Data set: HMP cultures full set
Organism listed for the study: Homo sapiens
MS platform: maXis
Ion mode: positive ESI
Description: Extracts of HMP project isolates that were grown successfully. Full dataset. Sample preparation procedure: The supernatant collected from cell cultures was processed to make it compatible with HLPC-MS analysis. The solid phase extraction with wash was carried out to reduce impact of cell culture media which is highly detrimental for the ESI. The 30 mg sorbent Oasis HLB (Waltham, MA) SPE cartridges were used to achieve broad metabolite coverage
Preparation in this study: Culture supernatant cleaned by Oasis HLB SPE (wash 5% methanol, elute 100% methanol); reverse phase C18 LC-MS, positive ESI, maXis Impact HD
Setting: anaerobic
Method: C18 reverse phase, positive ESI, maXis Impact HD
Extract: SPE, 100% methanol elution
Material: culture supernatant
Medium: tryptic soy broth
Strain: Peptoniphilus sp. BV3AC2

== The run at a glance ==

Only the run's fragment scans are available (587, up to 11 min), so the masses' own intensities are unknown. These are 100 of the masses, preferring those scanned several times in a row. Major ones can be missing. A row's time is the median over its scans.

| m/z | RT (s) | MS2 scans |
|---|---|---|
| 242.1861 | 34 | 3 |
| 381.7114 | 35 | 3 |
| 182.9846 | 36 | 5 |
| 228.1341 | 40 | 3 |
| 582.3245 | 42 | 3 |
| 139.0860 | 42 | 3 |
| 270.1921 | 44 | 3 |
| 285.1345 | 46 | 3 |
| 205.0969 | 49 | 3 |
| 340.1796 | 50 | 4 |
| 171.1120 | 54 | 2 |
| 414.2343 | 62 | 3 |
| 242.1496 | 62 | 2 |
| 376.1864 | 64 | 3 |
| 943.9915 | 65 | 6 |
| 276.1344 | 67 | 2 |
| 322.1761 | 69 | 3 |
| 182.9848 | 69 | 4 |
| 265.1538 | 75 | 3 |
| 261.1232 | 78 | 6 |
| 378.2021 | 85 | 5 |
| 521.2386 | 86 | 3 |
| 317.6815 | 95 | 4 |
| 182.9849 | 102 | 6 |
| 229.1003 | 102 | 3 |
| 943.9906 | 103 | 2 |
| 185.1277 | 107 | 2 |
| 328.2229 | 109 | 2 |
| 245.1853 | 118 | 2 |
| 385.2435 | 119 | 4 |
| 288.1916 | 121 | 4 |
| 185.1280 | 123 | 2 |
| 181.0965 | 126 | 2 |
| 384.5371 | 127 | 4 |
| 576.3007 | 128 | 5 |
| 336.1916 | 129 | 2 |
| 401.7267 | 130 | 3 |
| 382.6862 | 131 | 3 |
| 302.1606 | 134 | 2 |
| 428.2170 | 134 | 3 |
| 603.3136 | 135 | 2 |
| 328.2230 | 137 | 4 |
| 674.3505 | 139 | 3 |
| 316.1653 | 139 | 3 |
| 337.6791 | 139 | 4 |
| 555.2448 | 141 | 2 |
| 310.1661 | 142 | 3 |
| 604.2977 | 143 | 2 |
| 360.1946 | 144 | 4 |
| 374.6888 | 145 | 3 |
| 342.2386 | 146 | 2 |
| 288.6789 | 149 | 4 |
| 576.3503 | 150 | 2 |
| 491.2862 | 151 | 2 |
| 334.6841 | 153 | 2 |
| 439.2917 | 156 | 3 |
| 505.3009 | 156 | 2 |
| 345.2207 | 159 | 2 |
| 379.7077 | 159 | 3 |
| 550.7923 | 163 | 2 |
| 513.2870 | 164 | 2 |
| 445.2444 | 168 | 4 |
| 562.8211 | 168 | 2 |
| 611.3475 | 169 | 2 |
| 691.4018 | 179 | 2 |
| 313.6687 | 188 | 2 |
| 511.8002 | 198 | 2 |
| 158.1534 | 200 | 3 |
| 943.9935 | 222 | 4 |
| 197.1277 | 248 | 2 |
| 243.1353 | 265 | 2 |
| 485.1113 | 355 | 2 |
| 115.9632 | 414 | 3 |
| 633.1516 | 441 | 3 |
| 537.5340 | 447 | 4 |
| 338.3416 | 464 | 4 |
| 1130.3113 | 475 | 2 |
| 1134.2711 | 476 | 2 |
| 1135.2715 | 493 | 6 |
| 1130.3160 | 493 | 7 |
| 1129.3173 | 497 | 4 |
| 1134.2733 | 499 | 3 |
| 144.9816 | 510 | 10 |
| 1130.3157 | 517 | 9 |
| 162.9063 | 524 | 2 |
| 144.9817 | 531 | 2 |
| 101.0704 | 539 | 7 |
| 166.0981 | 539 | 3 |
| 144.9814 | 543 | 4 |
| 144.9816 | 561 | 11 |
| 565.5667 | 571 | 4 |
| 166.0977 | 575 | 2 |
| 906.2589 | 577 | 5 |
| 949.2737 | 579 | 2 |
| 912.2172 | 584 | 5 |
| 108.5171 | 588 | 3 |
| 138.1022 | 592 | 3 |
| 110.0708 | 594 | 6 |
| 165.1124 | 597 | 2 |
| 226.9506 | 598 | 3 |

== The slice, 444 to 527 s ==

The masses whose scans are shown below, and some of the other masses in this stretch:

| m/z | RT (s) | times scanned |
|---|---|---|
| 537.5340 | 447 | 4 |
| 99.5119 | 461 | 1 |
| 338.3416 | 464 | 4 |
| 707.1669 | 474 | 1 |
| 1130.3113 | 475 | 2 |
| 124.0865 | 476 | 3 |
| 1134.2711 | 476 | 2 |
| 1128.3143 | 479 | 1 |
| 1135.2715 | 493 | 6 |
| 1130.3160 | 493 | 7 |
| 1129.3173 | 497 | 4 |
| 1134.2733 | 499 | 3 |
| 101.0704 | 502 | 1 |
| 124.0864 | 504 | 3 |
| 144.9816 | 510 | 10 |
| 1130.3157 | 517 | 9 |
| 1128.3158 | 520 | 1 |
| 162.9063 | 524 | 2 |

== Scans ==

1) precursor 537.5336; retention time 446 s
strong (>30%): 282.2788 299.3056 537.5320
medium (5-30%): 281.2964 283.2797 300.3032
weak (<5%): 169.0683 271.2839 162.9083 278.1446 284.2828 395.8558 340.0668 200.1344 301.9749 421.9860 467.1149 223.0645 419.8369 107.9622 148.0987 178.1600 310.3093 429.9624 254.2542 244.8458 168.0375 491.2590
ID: Tentatively N-[2-(hexadecanoylamino)ethyl]hexadecanamide, CCCCCCCCCCCCCCCC(=O)NCCNC(=O)CCCCCCCCCCCCCCC or a related isomer (C34H68N2O2, [M+H]+). Class: Fatty Acyls.
Peak formulas, by exact mass:
  281.2964 C18H37N2+
  282.2788 C18H36NO+
  299.3056 C18H39N2O+
  537.5320 C34H69N2O2+ (precursor)

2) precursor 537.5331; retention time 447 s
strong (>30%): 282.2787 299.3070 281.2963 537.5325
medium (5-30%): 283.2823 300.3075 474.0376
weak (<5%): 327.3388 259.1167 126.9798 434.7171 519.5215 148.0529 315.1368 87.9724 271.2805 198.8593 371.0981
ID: Tentatively N-[2-(hexadecanoylamino)ethyl]hexadecanamide, CCCCCCCCCCCCCCCC(=O)NCCNC(=O)CCCCCCCCCCCCCCC or a related isomer (C34H68N2O2, [M+H]+). This scan alone may not settle the call.
Peak formulas, by exact mass:
  281.2963 C18H37N2+
  282.2787 C18H36NO+
  299.3070 C18H39N2O+
  537.5325 C34H69N2O2+ (precursor)

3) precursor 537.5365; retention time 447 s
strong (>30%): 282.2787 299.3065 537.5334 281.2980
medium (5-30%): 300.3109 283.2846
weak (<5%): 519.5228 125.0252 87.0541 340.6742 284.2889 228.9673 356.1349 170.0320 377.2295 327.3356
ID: Tentatively N-[2-(hexadecanoylamino)ethyl]hexadecanamide, CCCCCCCCCCCCCCCC(=O)NCCNC(=O)CCCCCCCCCCCCCCC or a related isomer (C34H68N2O2, [M+H]+).
Peak formulas, by exact mass:
  282.2787 C18H36NO+
  299.3065 C18H39N2O+
  537.5334 C34H69N2O2+ (precursor)

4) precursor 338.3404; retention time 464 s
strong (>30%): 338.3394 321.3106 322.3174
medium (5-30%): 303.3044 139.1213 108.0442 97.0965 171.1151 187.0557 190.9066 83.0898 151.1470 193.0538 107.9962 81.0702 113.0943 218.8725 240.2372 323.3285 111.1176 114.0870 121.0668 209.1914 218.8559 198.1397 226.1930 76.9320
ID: Tentative composition C22H44NO+.

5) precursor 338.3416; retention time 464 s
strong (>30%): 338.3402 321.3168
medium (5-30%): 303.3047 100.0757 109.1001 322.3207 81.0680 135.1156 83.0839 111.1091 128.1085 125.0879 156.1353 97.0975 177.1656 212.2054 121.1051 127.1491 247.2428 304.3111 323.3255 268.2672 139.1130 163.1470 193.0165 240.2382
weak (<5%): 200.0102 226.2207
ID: Probably FA 22:1 amide, C22H43NO, as [M+H]+.

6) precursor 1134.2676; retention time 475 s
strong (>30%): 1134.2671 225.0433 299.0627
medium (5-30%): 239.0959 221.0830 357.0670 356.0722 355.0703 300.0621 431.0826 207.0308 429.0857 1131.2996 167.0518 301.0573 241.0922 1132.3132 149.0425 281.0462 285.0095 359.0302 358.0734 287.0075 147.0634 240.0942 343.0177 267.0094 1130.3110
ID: Likely siloxane background ion.

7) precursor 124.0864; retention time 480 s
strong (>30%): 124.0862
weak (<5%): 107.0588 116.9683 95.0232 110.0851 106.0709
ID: Likely formula C6H9N3 ([M+H]+, ion C6H10N3+).

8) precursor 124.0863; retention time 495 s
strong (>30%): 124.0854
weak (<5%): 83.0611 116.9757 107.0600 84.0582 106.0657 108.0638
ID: Composition C6H10N3+; not identified further. This scan alone may not settle the call.

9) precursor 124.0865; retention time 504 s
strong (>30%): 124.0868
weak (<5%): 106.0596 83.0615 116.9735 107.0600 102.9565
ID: Composition C6H10N3+; not identified further.

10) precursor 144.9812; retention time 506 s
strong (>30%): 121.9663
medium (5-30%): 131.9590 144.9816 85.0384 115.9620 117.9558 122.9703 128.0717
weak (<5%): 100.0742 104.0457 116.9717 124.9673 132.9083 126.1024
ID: Likely inorganic or metal-containing ion.

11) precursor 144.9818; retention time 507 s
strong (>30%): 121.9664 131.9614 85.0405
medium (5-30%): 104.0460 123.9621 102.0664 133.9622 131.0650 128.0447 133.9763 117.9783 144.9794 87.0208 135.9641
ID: Tentative composition C2H7ClO3P+. This scan alone may not settle the call. Much of the strong signal is not assigned to this ion.

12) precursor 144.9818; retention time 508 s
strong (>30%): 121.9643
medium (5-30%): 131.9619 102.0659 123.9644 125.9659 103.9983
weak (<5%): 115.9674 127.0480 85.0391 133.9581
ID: Likely inorganic or metal-containing ion.

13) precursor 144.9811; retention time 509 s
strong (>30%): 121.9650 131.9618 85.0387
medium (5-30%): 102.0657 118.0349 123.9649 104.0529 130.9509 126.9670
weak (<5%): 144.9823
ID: Likely inorganic or metal-containing ion.

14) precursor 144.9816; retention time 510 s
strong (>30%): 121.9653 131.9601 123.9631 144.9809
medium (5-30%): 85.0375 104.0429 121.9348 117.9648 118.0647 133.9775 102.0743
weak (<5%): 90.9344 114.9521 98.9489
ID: Likely inorganic or metal-containing ion.

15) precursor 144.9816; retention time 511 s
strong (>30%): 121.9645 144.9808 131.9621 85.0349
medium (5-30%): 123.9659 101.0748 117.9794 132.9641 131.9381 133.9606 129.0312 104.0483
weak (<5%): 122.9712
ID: Likely inorganic or metal-containing ion.

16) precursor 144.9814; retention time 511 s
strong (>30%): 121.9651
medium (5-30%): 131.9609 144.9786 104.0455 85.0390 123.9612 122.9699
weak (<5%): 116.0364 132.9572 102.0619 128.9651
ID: Likely inorganic or metal-containing ion.

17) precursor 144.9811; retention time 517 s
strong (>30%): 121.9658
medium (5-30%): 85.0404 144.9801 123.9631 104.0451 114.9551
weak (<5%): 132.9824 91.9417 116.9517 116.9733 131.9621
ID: Tentative composition C2H7ClO3P+. This scan alone may not settle the call. Much of the strong signal is not assigned to this ion.

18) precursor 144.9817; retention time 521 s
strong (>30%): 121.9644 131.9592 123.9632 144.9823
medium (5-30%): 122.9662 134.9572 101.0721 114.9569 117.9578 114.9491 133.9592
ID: Likely inorganic or metal-containing ion.

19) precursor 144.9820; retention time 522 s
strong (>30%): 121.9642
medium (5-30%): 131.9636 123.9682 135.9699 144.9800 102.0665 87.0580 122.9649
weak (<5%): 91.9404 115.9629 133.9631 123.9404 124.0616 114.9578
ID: Likely inorganic or metal-containing ion.

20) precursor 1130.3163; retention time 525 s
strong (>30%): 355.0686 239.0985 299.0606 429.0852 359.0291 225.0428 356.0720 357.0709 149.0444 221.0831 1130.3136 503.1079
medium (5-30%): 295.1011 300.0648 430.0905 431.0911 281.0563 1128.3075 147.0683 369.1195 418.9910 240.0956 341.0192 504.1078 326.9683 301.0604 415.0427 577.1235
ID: Likely siloxane background ion.

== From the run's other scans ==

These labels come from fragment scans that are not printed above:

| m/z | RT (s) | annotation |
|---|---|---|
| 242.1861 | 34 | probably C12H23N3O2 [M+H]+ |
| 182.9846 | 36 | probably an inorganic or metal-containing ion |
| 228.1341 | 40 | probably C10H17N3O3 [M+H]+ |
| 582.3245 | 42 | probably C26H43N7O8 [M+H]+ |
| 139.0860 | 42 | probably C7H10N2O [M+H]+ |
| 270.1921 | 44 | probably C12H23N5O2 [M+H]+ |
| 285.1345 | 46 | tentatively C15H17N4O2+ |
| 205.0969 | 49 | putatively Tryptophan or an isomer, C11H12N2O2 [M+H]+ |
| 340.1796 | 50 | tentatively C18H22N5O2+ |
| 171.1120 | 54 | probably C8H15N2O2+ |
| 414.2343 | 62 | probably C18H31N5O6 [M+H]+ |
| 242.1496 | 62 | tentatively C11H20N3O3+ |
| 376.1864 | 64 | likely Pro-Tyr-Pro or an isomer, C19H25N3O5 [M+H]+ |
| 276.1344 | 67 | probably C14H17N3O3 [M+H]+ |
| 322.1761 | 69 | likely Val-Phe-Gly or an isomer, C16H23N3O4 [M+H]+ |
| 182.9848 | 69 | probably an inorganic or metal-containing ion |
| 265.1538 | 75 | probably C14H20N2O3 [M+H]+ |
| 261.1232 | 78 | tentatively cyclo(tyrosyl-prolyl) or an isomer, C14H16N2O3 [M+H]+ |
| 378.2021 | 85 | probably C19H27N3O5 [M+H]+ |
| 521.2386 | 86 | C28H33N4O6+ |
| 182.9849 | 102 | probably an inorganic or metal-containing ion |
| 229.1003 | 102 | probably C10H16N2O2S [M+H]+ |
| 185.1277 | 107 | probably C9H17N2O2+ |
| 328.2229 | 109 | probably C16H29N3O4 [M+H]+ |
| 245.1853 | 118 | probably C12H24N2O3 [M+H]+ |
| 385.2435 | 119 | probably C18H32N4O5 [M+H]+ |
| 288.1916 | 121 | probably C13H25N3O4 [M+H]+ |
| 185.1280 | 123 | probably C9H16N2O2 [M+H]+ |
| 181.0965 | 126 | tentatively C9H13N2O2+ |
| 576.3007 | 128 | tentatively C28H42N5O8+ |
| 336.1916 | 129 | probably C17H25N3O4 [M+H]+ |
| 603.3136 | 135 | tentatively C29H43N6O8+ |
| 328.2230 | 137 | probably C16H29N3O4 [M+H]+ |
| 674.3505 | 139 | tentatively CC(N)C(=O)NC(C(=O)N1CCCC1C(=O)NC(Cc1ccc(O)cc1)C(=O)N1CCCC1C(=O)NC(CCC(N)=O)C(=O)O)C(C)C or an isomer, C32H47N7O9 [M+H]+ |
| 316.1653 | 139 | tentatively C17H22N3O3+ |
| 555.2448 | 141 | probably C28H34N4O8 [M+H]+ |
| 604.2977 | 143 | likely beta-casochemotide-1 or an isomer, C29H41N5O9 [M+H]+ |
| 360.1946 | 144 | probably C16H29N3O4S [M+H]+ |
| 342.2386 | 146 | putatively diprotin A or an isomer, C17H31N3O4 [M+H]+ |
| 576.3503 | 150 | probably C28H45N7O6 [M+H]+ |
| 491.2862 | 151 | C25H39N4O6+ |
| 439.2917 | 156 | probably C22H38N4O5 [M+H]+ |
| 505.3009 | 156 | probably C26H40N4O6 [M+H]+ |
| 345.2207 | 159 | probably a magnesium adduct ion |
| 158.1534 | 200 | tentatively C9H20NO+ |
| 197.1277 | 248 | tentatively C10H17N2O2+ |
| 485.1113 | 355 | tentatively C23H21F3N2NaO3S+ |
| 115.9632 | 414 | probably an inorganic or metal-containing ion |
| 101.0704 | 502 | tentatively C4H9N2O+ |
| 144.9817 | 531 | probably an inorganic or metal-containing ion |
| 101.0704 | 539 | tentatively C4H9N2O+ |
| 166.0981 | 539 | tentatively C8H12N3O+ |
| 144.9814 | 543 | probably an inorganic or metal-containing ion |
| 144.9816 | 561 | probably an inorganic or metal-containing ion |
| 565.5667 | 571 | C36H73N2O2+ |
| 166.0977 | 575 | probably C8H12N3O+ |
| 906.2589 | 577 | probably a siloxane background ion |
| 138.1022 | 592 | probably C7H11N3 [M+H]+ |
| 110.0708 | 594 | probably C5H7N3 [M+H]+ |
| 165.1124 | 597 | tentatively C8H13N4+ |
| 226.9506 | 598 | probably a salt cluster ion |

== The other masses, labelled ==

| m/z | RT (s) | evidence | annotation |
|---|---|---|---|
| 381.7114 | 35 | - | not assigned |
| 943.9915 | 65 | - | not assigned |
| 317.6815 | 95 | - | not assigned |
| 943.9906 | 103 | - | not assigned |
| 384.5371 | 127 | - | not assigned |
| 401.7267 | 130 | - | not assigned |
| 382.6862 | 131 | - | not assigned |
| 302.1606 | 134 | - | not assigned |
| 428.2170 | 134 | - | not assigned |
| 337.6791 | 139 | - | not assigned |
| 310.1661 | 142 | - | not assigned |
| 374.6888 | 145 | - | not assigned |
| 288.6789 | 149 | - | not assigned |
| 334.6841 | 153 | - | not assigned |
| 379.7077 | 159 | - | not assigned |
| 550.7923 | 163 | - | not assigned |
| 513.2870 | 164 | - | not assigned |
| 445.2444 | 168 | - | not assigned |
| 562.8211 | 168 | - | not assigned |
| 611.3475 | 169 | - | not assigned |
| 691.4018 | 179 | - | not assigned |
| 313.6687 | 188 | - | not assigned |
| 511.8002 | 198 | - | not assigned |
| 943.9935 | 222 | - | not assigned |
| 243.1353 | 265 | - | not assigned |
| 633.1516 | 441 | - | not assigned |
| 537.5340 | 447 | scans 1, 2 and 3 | tentatively N-[2-(hexadecanoylamino)ethyl]hexadecanamide or an isomer, C34H68N2O2 [M+H]+, usually a lab contaminant |
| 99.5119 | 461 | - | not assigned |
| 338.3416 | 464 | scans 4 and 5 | likely FA 22:1 amide, C22H43NO [M+H]+, usually a lab contaminant |
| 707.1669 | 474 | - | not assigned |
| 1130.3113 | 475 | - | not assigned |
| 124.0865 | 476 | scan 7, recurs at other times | probably C6H9N3 [M+H]+ (perhaps background, or a peak's tail) |
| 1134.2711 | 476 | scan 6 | probably a siloxane background ion |
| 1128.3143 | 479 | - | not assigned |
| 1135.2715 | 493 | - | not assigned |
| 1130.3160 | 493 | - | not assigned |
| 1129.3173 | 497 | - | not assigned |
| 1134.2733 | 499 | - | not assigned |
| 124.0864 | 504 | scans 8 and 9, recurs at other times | probably C6H10N3+ (perhaps background, or a peak's tail) |
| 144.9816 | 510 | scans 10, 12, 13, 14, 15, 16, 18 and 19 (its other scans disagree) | probably an inorganic or metal-containing ion |
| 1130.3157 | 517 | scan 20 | probably a siloxane background ion |
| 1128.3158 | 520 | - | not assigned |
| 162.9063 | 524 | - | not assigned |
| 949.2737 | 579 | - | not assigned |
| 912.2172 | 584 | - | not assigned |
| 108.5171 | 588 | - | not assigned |